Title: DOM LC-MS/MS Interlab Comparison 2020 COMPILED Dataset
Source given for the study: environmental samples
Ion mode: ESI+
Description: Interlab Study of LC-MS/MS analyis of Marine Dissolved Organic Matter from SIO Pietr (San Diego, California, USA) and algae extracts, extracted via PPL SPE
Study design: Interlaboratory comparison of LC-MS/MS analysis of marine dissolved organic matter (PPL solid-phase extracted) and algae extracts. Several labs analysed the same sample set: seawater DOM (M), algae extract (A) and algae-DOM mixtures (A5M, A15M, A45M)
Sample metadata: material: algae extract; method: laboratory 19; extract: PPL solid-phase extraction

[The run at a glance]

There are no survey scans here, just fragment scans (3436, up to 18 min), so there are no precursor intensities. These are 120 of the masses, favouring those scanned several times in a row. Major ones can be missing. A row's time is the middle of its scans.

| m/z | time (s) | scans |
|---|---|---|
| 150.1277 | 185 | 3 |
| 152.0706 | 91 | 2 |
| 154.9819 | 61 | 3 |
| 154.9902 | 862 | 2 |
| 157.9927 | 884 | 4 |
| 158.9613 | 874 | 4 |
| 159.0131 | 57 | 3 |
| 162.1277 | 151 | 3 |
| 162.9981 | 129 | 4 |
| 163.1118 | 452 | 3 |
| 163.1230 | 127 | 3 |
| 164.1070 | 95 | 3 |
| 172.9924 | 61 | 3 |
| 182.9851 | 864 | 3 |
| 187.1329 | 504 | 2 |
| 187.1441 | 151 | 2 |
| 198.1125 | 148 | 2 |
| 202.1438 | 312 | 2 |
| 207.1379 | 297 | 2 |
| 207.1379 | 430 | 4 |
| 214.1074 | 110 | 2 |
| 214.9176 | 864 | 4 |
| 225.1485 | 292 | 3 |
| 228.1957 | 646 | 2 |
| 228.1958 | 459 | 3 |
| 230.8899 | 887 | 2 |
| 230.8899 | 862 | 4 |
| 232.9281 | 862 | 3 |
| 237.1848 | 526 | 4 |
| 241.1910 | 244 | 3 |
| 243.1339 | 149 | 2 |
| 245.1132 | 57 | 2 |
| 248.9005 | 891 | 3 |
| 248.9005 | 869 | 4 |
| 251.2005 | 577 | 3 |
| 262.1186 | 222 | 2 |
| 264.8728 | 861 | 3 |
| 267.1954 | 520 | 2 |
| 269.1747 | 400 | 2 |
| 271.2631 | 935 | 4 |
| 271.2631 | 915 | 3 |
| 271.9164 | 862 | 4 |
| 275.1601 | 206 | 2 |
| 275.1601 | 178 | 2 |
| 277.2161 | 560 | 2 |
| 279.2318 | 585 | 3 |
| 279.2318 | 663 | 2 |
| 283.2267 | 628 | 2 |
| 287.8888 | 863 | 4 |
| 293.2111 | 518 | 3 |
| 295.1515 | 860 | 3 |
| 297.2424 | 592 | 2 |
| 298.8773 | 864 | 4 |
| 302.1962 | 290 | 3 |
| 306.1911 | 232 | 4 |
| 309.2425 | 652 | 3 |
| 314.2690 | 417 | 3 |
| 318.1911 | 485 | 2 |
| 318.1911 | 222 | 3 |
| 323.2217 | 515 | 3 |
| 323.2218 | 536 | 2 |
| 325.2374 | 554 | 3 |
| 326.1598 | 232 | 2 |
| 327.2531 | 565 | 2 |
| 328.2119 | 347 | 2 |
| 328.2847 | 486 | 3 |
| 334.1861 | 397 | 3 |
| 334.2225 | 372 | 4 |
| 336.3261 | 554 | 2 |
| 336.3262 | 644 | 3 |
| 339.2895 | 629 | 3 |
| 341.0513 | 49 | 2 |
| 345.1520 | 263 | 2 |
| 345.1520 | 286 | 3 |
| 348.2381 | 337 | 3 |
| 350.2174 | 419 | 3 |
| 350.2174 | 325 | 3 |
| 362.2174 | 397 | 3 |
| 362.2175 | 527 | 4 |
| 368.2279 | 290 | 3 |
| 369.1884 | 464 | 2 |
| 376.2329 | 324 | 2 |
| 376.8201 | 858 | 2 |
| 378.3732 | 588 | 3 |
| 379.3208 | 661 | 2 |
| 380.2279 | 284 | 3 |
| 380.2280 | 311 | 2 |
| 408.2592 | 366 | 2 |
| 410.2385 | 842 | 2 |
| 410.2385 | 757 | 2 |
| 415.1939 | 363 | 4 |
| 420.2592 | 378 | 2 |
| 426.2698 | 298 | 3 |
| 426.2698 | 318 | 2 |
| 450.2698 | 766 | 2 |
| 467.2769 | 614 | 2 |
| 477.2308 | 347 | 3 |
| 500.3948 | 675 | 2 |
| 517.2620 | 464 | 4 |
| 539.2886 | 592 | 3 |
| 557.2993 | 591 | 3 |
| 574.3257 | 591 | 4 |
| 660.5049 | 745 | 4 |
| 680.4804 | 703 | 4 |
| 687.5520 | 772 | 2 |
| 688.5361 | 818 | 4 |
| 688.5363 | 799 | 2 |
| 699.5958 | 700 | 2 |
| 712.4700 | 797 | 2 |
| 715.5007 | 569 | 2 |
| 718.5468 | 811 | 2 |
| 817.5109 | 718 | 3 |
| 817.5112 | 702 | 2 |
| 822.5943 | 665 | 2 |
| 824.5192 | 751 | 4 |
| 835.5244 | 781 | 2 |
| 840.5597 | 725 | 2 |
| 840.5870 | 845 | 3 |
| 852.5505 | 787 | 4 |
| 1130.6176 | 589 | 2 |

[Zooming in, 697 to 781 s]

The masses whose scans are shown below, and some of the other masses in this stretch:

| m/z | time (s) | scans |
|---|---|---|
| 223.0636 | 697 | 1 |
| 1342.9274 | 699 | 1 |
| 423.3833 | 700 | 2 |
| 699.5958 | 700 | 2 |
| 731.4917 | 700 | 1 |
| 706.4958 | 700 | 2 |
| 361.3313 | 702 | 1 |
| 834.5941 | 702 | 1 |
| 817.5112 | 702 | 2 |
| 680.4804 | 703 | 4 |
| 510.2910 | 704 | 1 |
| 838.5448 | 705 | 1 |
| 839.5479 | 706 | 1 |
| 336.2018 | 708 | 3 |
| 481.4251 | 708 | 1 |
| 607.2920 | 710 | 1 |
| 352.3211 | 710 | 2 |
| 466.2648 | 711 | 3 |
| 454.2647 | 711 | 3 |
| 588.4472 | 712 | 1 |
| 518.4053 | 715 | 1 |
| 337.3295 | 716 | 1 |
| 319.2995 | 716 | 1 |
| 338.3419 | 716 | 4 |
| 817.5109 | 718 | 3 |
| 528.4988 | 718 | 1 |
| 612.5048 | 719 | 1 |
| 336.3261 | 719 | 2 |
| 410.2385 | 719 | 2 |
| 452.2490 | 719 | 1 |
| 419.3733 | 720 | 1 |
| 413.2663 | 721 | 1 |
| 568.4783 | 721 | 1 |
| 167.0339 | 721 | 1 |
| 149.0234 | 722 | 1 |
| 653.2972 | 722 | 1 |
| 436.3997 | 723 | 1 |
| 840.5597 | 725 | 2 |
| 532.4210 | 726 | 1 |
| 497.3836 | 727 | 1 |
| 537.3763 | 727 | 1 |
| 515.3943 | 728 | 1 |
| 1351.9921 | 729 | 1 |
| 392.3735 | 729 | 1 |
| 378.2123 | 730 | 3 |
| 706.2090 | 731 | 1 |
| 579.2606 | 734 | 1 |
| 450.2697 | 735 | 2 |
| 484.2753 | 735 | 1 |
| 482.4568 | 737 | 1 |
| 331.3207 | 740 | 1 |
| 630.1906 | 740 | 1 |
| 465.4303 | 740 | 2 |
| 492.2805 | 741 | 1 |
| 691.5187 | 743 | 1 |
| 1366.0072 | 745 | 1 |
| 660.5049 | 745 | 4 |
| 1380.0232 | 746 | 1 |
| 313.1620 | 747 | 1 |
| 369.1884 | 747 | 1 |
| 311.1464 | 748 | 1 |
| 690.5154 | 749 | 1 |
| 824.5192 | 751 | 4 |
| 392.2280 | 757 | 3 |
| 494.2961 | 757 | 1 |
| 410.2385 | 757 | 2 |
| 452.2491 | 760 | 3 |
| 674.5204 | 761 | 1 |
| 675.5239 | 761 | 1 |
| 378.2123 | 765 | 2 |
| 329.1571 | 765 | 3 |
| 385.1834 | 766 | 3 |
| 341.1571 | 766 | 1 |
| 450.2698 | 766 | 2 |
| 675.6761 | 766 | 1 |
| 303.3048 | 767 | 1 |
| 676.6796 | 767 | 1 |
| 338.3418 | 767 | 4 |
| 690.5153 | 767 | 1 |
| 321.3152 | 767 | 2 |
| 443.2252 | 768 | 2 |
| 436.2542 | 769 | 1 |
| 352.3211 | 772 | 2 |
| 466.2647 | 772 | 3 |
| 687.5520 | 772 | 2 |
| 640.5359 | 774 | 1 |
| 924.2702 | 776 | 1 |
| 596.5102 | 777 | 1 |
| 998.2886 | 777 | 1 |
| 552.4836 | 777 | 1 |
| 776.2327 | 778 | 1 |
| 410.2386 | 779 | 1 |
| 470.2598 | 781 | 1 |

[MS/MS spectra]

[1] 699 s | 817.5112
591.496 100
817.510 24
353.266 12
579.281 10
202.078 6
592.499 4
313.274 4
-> Tentatively the lipid SQDG 32:0 (C41H78O12S, [M+Na]+). (p = 0.56).
Annotated peaks: 353.266: C19H38NaO4+; 579.281: C25H48NaO11S+; 591.496: C35H68NaO5+; 817.510: precursor

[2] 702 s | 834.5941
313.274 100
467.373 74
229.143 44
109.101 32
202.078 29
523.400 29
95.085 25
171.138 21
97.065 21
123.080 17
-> Likely formula C44H80O13 ([M+NH4]+, ion C44H84NO13+). (p = 0.78).
Annotated peaks: 95.085: C7H11+; 97.065: C6H9O+; 109.101: C8H13+; 171.138: C10H19O2+; 229.143: C12H21O4+; 313.274: C19H37O3+; 467.373: C28H51O5+; 523.400: C31H55O6+

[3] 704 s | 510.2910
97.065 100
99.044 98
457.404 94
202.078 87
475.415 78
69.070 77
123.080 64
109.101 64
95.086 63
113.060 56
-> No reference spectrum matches. No formula scored well. By mass alone: 113.060 C6H9O2+, 109.101 C8H13+, 99.044 C5H7O2+, 97.065 C6H9O+, 95.086 C7H11+, 69.070 C5H9+.

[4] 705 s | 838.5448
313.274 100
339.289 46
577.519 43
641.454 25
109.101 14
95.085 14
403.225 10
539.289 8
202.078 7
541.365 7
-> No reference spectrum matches. No formula scored well. By mass alone: 109.101 C8H13+, 95.085 C7H11+.

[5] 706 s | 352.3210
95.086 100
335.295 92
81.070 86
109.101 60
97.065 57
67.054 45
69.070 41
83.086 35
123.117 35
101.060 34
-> Likely formula C22H38O2 ([M+NH4]+, ion C22H42NO2+). (p = 0.88).
Annotated peaks: 67.054: C5H7+; 69.070: C5H9+; 81.070: C6H9+; 83.086: C6H11+; 95.086: C7H11+; 97.065: C6H9O+; 101.060: C5H9O2+; 109.101: C8H13+; 335.295: C22H39O2+ (loss of NH3)

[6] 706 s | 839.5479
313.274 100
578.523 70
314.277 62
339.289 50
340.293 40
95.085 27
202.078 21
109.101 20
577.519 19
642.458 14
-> Elutes with scan 2, and the two masses fit one molecule, C44H80O13, as [M+NH4]+ there and [M+Na]+ here. That would make the ion C44H80NaO13+.
Annotated peaks: 95.085: C7H11+; 109.101: C8H13+; 313.274: C19H37O3+; 339.289: C21H39O3+; 577.519: C37H69O4+

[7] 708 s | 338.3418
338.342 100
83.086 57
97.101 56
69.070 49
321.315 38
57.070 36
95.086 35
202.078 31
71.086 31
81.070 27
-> Likely formula C22H43NO ([M+H]+, ion C22H44NO+). (p = 0.95). Likely class: Fatty Acyls.
Annotated peaks: 57.070: C4H9+; 69.070: C5H9+; 71.086: C5H11+; 81.070: C6H9+; 83.086: C6H11+; 95.086: C7H11+; 97.101: C7H13+; 321.315: C22H41O+ (loss of NH3); 338.342: precursor

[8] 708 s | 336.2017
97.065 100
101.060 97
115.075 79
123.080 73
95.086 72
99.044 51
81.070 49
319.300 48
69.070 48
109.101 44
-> Likely formula C15H26O7 ([M+NH4]+, ion C15H30NO7+). (p = 0.85).
Annotated peaks: 69.070: C5H9+; 81.070: C6H9+; 95.086: C7H11+; 97.065: C6H9O+; 99.044: C5H7O2+; 101.060: C5H9O2+; 109.101: C8H13+; 115.075: C6H11O2+

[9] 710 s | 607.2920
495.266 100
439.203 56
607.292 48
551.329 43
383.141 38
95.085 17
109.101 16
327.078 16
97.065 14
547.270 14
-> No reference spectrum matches. No formula scored well. Mass differences fit C2H4O2 to 547.270. By mass alone: 109.101 C8H13+, 97.065 C6H9O+, 95.085 C7H11+.

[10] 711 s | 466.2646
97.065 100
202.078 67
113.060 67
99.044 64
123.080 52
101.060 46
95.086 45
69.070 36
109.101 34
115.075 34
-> Likely formula C21H36O10 ([M+NH4]+, ion C21H40NO10+). (p = 0.76).
Annotated peaks: 69.070: C5H9+; 95.086: C7H11+; 97.065: C6H9O+; 99.044: C5H7O2+; 101.060: C5H9O2+; 109.101: C8H13+; 113.060: C6H9O2+; 115.075: C6H11O2+

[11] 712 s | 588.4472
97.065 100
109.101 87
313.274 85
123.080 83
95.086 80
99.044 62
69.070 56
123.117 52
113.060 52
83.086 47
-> Tentatively CCCCCCCCCCCC(=O)OCC(COC(=O)CCCCCCCCCCC)OC(=O)CCC(=O)OC or a related isomer (C32H58O8, [M+NH4]+). This scan alone may not settle the call. (p = 0.51).
Annotated peaks: 69.070: C5H9+; 83.086: C6H11+; 95.086: C7H11+; 97.065: C6H9O+; 99.044: C5H7O2+; 109.101: C8H13+; 113.060: C6H9O2+; 313.274: C19H37O3+

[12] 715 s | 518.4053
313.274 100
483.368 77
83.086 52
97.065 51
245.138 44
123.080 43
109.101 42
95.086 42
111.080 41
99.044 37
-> Tentative composition C28H56NO7+.
Annotated peaks: 83.086: C6H11+; 95.086: C7H11+; 97.065: C6H9O+; 99.044: C5H7O2+; 109.101: C8H13+; 111.080: C7H11O+; 245.138: C12H21O5+; 313.274: C19H37O3+; 483.368: C28H51O6+ (loss of H2O + NH3)

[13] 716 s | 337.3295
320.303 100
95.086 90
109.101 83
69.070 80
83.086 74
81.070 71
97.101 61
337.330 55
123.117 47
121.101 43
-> Tentative composition C22H42NO+. The selected precursor is its M+1 isotope peak. (p = 0.53)

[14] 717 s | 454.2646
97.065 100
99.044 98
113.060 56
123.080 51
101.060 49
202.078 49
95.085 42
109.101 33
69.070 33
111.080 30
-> Likely formula C20H36O10 ([M+NH4]+, ion C20H40NO10+). (p = 0.85).
Annotated peaks: 69.070: C5H9+; 95.085: C7H11+; 97.065: C6H9O+; 99.044: C5H7O2+; 101.060: C5H9O2+; 109.101: C8H13+; 111.080: C7H11O+; 113.060: C6H9O2+

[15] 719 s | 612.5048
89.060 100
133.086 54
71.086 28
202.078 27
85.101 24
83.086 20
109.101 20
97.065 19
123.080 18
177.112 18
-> Tentatively CCCCCCCCCCCCCCCCOCCOCCOCCOCCOCCOCCOCCOCCO or a related isomer (C32H66O9, [M+NH4]+). (p = 0.52).
Annotated peaks: 71.086: C5H11+; 83.086: C6H11+; 85.101: C6H13+; 97.065: C6H9O+; 109.101: C8H13+
Chance of each structure for C32H66O9 [M+NH4]+: CCCCCCCCCCCCCCCCOCCOCCOCCOCCOCCOCCOCCOCCO: 0.29; something else: 0.71

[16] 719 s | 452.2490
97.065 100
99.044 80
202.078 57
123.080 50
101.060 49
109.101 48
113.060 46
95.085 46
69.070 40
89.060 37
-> Tentative composition C20H38NO10+. Another ion of the same compound would help confirm this. (p = 0.70).
Annotated peaks: 69.070: C5H9+; 89.060: C4H9O2+; 95.085: C7H11+; 97.065: C6H9O+; 99.044: C5H7O2+; 101.060: C5H9O2+; 109.101: C8H13+; 113.060: C6H9O2+

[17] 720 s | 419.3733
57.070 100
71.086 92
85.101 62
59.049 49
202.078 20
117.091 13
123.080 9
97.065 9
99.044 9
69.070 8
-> Tentative composition C24H51O5+. (p = 0.55).
Annotated peaks: 57.070: C4H9+; 59.049: C3H7O+; 69.070: C5H9+; 71.086: C5H11+; 85.101: C6H13+; 97.065: C6H9O+; 99.044: C5H7O2+; 117.091: C6H13O2+
Chance of each structure for C24H50O5 [M+H]+: CCCCCCCCCCCCOCC(C)OCC(C)OCC(C)OCC(C)O: 0.21; 2-[2-[2-(2-dodecoxypropoxy)propoxy]propoxy]propan-1-ol, CCCCCCCCCCCCOC(C)COC(C)COC(C)COC(C)CO: 0.05; something else: 0.74

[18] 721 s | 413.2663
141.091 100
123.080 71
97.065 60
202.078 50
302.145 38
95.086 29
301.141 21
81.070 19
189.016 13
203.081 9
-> Tentatively Dioctyl Phthalate, CCCCCCCCOC(=O)c1ccccc1C(=O)OCCCCCCCC or a related isomer (C24H38O4, [M+Na]+). This scan alone may not settle the call. (p = 0.51).
Annotated peaks: 81.070: C6H9+; 95.086: C7H11+; 97.065: C6H9O+; 141.091: C8H13O2+; 189.016: C8H6NaO4+; 301.141: C16H22NaO4+

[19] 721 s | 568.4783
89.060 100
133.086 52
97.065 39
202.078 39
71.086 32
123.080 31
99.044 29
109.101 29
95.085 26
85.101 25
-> Tentatively CCCCCCCCCCCCCCCCOCCOCCOCCOCCOCCOCCOCCO or a related isomer (C30H62O8, [M+NH4]+). (p = 0.50).
Annotated peaks: 71.086: C5H11+; 85.101: C6H13+; 95.085: C7H11+; 97.065: C6H9O+; 99.044: C5H7O2+; 109.101: C8H13+
Chance of each structure for C30H62O8 [M+NH4]+: CCCCCCCCCCCCCCCCOCCOCCOCCOCCOCCOCCOCCO: 0.31; something else: 0.69

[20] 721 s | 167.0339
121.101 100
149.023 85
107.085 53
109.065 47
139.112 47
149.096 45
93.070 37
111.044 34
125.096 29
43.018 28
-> Likely formula C8H6O4 ([M+H]+, ion C8H7O4+). Much of the strong signal is not assigned to this ion.

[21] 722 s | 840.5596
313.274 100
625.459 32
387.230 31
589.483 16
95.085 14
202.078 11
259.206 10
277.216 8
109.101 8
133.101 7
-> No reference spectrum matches. No formula scored well. By mass alone: 133.101 C10H13+, 109.101 C8H13+, 95.085 C7H11+.

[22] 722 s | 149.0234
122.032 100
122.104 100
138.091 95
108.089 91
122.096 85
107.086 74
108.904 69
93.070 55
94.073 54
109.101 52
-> Appears at about the same time as scan 20, and the two masses fit one molecule, C8H6O4, as [M+H]+ there and [M+H-H2O]+ here. Without that clue: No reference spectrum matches. No formula scored well.

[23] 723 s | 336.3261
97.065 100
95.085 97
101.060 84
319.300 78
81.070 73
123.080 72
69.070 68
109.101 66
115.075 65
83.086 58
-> Likely formula C22H41NO ([M+H]+, ion C22H42NO+). (p = 0.70).
Annotated peaks: 69.070: C5H9+; 81.070: C6H9+; 83.086: C6H11+; 95.085: C7H11+; 97.065: C6H9O+; 109.101: C8H13+; 319.300: C22H39O+ (loss of NH3)

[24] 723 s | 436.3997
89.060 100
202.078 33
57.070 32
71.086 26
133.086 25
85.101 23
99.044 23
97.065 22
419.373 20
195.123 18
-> Tentatively 1-[2-[2-[2-(2-butoxyethoxy)ethoxy]ethoxy]ethoxy]dodecane, CCCCCCCCCCCCOCCOCCOCCOCCOCCCC or a related isomer (C24H50O5, [M+NH4]+). (p = 0.51).
Annotated peaks: 57.070: C4H9+; 71.086: C5H11+; 85.101: C6H13+; 97.065: C6H9O+; 99.044: C5H7O2+; 195.123: C8H19O5+; 419.373: C24H51O5+ (loss of NH3)
Chance of each structure for C24H50O5 [M+NH4]+: 1-[2-[2-[2-(2-butoxyethoxy)ethoxy]ethoxy]ethoxy]dodecane, CCCCCCCCCCCCOCCOCCOCCOCCOCCCC: 0.36; 2-[2-[2-(2-hexadecoxyethoxy)ethoxy]ethoxy]ethanol, CCCCCCCCCCCCCCCCOCCOCCOCCOCCO: 0.04; something else: 0.60

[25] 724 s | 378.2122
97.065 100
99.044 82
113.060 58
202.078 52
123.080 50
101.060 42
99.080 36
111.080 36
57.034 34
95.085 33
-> Likely formula C17H28O8 ([M+NH4]+, ion C17H32NO8+). (p = 0.86).
Annotated peaks: 57.034: C3H5O+; 95.085: C7H11+; 97.065: C6H9O+; 99.044: C5H7O2+; 99.080: C6H11O+; 101.060: C5H9O2+; 111.080: C7H11O+; 113.060: C6H9O2+
Chance of each structure for C17H28O8 [M+NH4]+: C(OCC(COCC1CO1)(COCC1CO1)COCC1CO1)C1CO1: 0.13; something else: 0.87

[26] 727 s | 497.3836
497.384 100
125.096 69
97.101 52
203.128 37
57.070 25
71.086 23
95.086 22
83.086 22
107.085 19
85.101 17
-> Tentative composition C29H53O6+. (p = 0.80).
Annotated peaks: 57.070: C4H9+; 71.086: C5H11+; 83.086: C6H11+; 85.101: C6H13+; 95.086: C7H11+; 97.101: C7H13+; 107.085: C8H11+; 203.128: C10H19O4+; 497.384: precursor

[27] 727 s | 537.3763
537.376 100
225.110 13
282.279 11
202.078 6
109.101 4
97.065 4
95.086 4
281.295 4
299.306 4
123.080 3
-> Tentative composition C29H54NaO7+.
Annotated peaks: 95.086: C7H11+; 97.065: C6H9O+; 109.101: C8H13+; 225.110: C10H18NaO4+; 537.376: precursor

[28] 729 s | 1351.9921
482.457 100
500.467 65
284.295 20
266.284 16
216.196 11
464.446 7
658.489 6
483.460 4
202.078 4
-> Likely formula C36H69NO10 ([2M+H]+, ion C72H139N2O20+). Another ion of the same compound would help confirm this. (p = 0.85).
Annotated peaks: 216.196: C12H26NO2+; 266.284: C18H36N+; 284.295: C18H38NO+; 464.446: C30H58NO2+; 482.457: C30H60NO3+; 500.467: C30H62NO4+

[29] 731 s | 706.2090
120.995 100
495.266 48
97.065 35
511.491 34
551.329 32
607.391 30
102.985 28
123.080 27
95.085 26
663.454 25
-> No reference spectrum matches. No formula scored well. By mass alone: 97.065 C6H9O+, 95.085 C7H11+.

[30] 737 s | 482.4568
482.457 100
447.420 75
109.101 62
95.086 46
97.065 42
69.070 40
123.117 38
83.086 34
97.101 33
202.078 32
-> Composition C30H60NO3+; not identified further. (p = 0.94).
Annotated peaks: 69.070: C5H9+; 83.086: C6H11+; 95.086: C7H11+; 97.065: C6H9O+; 97.101: C7H13+; 109.101: C8H13+; 447.420: C30H55O2+ (loss of H2O + NH3); 482.457: precursor

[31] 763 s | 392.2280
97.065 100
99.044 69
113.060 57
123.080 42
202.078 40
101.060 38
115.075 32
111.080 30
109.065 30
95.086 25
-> Tentative composition C18H34NO8+. (p = 0.64).
Annotated peaks: 95.086: C7H11+; 97.065: C6H9O+; 99.044: C5H7O2+; 101.060: C5H9O2+; 109.065: C7H9O+; 111.080: C7H11O+; 113.060: C6H9O2+; 115.075: C6H11O2+

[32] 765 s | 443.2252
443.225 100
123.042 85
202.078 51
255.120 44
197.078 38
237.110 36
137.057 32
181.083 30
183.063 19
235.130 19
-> Likely formula C20H36O9 ([M+Na]+, ion C20H36NaO9+). (p = 0.73).
Annotated peaks: 123.042: C5H8NaO2+; 137.057: C6H10NaO2+; 181.083: C8H14NaO3+; 183.063: C7H12NaO4+; 197.078: C8H14NaO4+; 235.130: C12H20NaO3+; 237.110: C11H18NaO4+; 255.120: C11H20NaO5+; 443.225: precursor

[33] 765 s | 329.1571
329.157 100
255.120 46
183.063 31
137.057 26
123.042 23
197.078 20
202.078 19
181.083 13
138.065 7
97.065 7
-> Likely formula C14H26O7 ([M+Na]+, ion C14H26NaO7+). (p = 0.80).
Annotated peaks: 97.065: C6H9O+; 123.042: C5H8NaO2+; 137.057: C6H10NaO2+; 181.083: C8H14NaO3+; 183.063: C7H12NaO4+; 197.078: C8H14NaO4+; 255.120: C11H20NaO5+ (loss of C3H6O2); 329.157: precursor

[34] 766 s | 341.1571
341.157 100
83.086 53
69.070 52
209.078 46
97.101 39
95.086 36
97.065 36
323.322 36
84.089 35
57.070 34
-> Likely formula C15H26O7 ([M+Na]+, ion C15H26NaO7+). This scan alone may not settle the call. (p = 0.72).
Annotated peaks: 57.070: C4H9+; 69.070: C5H9+; 83.086: C6H11+; 95.086: C7H11+; 97.065: C6H9O+; 97.101: C7H13+; 209.078: C9H14NaO4+; 341.157: precursor

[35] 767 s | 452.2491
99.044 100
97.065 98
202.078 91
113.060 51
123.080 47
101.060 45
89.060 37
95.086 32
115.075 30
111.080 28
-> Tentative composition C20H38NO10+. Another ion of the same compound would help confirm this. (p = 0.68).
Annotated peaks: 89.060: C4H9O2+; 95.086: C7H11+; 97.065: C6H9O+; 99.044: C5H7O2+; 101.060: C5H9O2+; 111.080: C7H11O+; 113.060: C6H9O2+; 115.075: C6H11O2+

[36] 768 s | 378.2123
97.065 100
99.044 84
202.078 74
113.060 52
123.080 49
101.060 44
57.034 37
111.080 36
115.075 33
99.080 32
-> Likely formula C17H28O8 ([M+NH4]+, ion C17H32NO8+). (p = 0.86).
Annotated peaks: 57.034: C3H5O+; 97.065: C6H9O+; 99.044: C5H7O2+; 99.080: C6H11O+; 101.060: C5H9O2+; 111.080: C7H11O+; 113.060: C6H9O2+; 115.075: C6H11O2+
Chance of each structure for C17H28O8 [M+NH4]+: C(OCC(COCC1CO1)(COCC1CO1)COCC1CO1)C1CO1: 0.13; something else: 0.87

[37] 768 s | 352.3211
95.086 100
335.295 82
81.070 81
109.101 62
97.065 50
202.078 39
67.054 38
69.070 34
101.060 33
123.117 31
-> Likely formula C22H38O2 ([M+NH4]+, ion C22H42NO2+). (p = 0.88). Likely class: Fatty Acyls.
Annotated peaks: 67.054: C5H7+; 69.070: C5H9+; 81.070: C6H9+; 95.086: C7H11+; 97.065: C6H9O+; 101.060: C5H9O2+; 109.101: C8H13+; 335.295: C22H39O2+ (loss of NH3)

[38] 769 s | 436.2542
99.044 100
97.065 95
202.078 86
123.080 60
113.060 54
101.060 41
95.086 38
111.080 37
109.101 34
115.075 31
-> Likely formula C20H34O9 ([M+NH4]+, ion C20H38NO9+). (p = 0.84).
Annotated peaks: 95.086: C7H11+; 97.065: C6H9O+; 99.044: C5H7O2+; 101.060: C5H9O2+; 109.101: C8H13+; 111.080: C7H11O+; 113.060: C6H9O2+; 115.075: C6H11O2+

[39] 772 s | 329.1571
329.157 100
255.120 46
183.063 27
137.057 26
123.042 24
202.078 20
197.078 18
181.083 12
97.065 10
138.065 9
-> Likely formula C14H26O7 ([M+Na]+, ion C14H26NaO7+). (p = 0.79).
Annotated peaks: 97.065: C6H9O+; 123.042: C5H8NaO2+; 137.057: C6H10NaO2+; 181.083: C8H14NaO3+; 183.063: C7H12NaO4+; 197.078: C8H14NaO4+; 255.120: C11H20NaO5+ (loss of C3H6O2); 329.157: precursor

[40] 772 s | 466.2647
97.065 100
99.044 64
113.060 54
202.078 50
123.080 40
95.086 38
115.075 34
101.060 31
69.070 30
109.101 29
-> Likely formula C21H36O10 ([M+NH4]+, ion C21H40NO10+). (p = 0.76).
Annotated peaks: 69.070: C5H9+; 95.086: C7H11+; 97.065: C6H9O+; 99.044: C5H7O2+; 101.060: C5H9O2+; 109.101: C8H13+; 113.060: C6H9O2+; 115.075: C6H11O2+

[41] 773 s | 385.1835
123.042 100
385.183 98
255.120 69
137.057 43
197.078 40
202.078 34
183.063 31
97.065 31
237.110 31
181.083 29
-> Tentative composition C17H30NaO8+. (p = 0.62).
Annotated peaks: 97.065: C6H9O+; 123.042: C5H8NaO2+; 137.057: C6H10NaO2+; 181.083: C8H14NaO3+; 183.063: C7H12NaO4+; 197.078: C8H14NaO4+; 237.110: C11H18NaO4+; 255.120: C11H20NaO5+; 385.183: precursor

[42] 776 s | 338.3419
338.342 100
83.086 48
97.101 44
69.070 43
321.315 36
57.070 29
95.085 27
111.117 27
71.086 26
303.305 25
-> Likely formula C22H43NO ([M+H]+, ion C22H44NO+). (p = 0.95).
Annotated peaks: 57.070: C4H9+; 69.070: C5H9+; 71.086: C5H11+; 83.086: C6H11+; 95.085: C7H11+; 97.101: C7H13+; 111.117: C8H15+; 303.305: C22H39+ (loss of H2O + NH3); 321.315: C22H41O+ (loss of NH3); 338.342: precursor

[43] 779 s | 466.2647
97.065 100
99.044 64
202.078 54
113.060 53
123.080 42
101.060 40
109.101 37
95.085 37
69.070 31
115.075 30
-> Likely formula C21H36O10 ([M+NH4]+, ion C21H40NO10+). (p = 0.88).
Annotated peaks: 69.070: C5H9+; 95.085: C7H11+; 97.065: C6H9O+; 99.044: C5H7O2+; 101.060: C5H9O2+; 109.101: C8H13+; 113.060: C6H9O2+; 115.075: C6H11O2+

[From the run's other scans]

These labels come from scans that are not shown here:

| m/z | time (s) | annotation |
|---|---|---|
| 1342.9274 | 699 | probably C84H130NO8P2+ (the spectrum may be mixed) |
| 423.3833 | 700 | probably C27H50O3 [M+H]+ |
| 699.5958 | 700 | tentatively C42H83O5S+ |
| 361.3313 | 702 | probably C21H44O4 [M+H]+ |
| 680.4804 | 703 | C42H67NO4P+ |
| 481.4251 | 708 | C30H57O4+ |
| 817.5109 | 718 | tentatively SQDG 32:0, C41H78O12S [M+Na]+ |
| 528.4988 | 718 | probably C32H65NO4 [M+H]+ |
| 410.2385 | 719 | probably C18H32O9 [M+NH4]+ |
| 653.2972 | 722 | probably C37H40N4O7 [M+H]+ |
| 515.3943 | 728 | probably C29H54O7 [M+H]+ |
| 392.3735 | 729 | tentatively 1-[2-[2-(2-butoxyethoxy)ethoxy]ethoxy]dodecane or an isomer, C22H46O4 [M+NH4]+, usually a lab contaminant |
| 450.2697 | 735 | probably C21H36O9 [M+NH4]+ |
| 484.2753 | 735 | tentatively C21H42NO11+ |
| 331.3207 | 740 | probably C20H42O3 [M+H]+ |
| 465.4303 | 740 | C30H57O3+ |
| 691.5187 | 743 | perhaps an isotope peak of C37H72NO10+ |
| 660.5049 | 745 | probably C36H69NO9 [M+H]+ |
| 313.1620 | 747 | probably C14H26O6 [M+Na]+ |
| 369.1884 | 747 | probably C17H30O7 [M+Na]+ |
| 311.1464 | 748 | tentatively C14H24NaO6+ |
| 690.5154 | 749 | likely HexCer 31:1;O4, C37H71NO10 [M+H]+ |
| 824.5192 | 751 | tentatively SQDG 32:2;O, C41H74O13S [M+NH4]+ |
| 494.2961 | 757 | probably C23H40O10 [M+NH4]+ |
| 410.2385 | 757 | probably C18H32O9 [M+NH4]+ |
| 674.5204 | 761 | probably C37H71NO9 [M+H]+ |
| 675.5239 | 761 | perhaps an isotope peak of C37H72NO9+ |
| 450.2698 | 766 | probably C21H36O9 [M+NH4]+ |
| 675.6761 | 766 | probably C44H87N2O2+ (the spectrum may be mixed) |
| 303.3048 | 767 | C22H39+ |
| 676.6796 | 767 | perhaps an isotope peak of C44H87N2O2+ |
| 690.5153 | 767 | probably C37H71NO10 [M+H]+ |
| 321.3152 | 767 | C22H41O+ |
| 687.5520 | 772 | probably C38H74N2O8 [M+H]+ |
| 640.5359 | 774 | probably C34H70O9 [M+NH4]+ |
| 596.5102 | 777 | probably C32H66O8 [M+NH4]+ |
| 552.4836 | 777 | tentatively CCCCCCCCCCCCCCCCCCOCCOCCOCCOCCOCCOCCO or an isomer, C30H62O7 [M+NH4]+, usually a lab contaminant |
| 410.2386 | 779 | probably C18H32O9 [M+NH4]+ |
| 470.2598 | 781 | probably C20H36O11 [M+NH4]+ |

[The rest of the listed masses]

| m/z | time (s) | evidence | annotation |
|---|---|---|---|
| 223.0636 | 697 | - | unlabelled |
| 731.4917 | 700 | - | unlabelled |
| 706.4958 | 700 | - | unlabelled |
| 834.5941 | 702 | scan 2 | probably C44H80O13 [M+NH4]+ |
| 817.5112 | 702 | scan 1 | tentatively SQDG 32:0, C41H78O12S [M+Na]+ |
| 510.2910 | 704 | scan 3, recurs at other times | unlabelled (perhaps background, or a peak's tail) |
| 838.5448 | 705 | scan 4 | unlabelled |
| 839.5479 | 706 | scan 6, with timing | probably [M+Na]+ of the molecule that gives 834.5941 (C44H80O13) |
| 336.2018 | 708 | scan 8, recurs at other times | probably C15H26O7 [M+NH4]+ (perhaps background, or a peak's tail) |
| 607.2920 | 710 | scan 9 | unlabelled |
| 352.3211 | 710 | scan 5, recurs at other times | probably C22H38O2 [M+NH4]+ (perhaps background, or a peak's tail) |
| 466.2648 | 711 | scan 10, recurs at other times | probably C21H36O10 [M+NH4]+ (perhaps background, or a peak's tail) |
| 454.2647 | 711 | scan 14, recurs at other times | probably C20H36O10 [M+NH4]+ (perhaps background, or a peak's tail) |
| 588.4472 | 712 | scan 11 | tentatively CCCCCCCCCCCC(=O)OCC(COC(=O)CCCCCCCCCCC)OC(=O)CCC(=O)OC or an isomer, C32H58O8 [M+NH4]+ |
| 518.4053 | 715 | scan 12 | tentatively C28H56NO7+ |
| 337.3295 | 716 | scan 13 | perhaps an isotope peak of C22H42NO+ |
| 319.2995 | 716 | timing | probably [M+H-NH3]+ of the molecule that gives 336.3261 (C22H41NO) |
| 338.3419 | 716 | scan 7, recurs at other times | probably C22H43NO [M+H]+ (perhaps background, or a peak's tail) |
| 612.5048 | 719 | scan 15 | tentatively CCCCCCCCCCCCCCCCOCCOCCOCCOCCOCCOCCOCCOCCO or an isomer, C32H66O9 [M+NH4]+, usually a lab contaminant |
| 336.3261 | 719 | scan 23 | probably C22H41NO [M+H]+ |
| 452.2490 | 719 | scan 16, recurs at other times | tentatively C20H38NO10+ (perhaps background, or a peak's tail) |
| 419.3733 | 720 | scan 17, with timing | probably [M+H]+ of the molecule that gives 436.3997 (C24H50O5), usually a lab contaminant |
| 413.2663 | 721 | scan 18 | tentatively Dioctyl Phthalate or an isomer, C24H38O4 [M+Na]+, usually a lab contaminant |
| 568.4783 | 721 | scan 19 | tentatively CCCCCCCCCCCCCCCCOCCOCCOCCOCCOCCOCCOCCO or an isomer, C30H62O8 [M+NH4]+, usually a lab contaminant |
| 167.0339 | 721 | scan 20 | probably C8H6O4 [M+H]+ (the spectrum may be mixed) |
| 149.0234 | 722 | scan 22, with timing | probably [M+H-H2O]+ of the molecule that gives 167.0339 (C8H6O4) |
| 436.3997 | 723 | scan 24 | tentatively 1-[2-[2-[2-(2-butoxyethoxy)ethoxy]ethoxy]ethoxy]dodecane or an isomer, C24H50O5 [M+NH4]+, usually a lab contaminant |
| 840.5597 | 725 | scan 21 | unlabelled |
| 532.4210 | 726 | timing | probably [M+NH4]+ of the molecule that gives 515.3943 (C29H54O7) |
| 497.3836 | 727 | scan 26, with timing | probably [M+H-H2O]+ of the molecule that gives 515.3943 (C29H54O7) |
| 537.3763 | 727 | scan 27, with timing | probably [M+Na]+ of the molecule that gives 515.3943 (C29H54O7) |
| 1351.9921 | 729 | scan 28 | probably C36H69NO10 [2M+H]+ |
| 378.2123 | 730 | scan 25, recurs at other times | probably C17H28O8 [M+NH4]+ (perhaps background, or a peak's tail) |
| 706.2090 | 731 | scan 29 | unlabelled |
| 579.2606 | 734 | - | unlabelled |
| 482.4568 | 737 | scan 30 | C30H60NO3+ |
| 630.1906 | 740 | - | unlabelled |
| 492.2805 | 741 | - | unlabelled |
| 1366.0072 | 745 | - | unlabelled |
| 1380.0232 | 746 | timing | probably [2M+H]+ of the molecule that gives 690.5154 (likely HexCer 31:1;O4) |
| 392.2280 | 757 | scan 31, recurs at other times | tentatively C18H34NO8+ (perhaps background, or a peak's tail) |
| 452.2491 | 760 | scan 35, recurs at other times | tentatively C20H38NO10+ (perhaps background, or a peak's tail) |
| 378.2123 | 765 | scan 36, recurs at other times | probably C17H28O8 [M+NH4]+ (perhaps background, or a peak's tail) |
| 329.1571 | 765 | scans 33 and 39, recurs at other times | probably C14H26O7 [M+Na]+ (perhaps background, or a peak's tail) |
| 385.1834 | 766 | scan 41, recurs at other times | tentatively C17H30NaO8+ (perhaps background, or a peak's tail) |
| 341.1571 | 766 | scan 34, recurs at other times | probably C15H26O7 [M+Na]+ (perhaps background, or a peak's tail) |
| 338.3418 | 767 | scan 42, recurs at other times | probably C22H43NO [M+H]+ (perhaps background, or a peak's tail) |
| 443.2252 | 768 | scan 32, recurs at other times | probably C20H36O9 [M+Na]+ (perhaps background, or a peak's tail) |
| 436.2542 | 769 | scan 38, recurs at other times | probably C20H34O9 [M+NH4]+ (perhaps background, or a peak's tail) |
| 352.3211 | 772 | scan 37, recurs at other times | probably C22H38O2 [M+NH4]+ (perhaps background, or a peak's tail) |
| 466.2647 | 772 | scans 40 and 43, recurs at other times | probably C21H36O10 [M+NH4]+ (perhaps background, or a peak's tail) |
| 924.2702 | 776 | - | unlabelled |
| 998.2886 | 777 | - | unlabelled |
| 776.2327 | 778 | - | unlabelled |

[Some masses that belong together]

- At 702 s, 2 masses probably come from one molecule, C44H80O13: 834.5941 [M+NH4]+ and 839.5479 [M+Na]+.
- At 719 s, 2 masses probably come from one molecule, C22H41NO: 336.3261 [M+H]+ and 319.2995 [M+H-NH3]+.
- At 721 s, 2 masses probably come from one molecule, C8H6O4: 167.0339 [M+H]+ and 149.0234 [M+H-H2O]+.
- At 723 s, 2 masses probably come from one molecule, tentatively 1-[2-[2-[2-(2-butoxyethoxy)ethoxy]ethoxy]ethoxy]dodecane or an isomer (C24H50O5), usually a lab contaminant: 436.3997 [M+NH4]+ and 419.3733 [M+H]+.
- At 728 s, 4 masses probably come from one molecule, C29H54O7: 515.3943 [M+H]+, 537.3763 [M+Na]+, 532.4210 [M+NH4]+ and 497.3836 [M+H-H2O]+.
- At 749 s, 2 masses probably come from one molecule, likely HexCer 31:1;O4 (C37H71NO10): 690.5154 [M+H]+ and 1380.0232 [2M+H]+.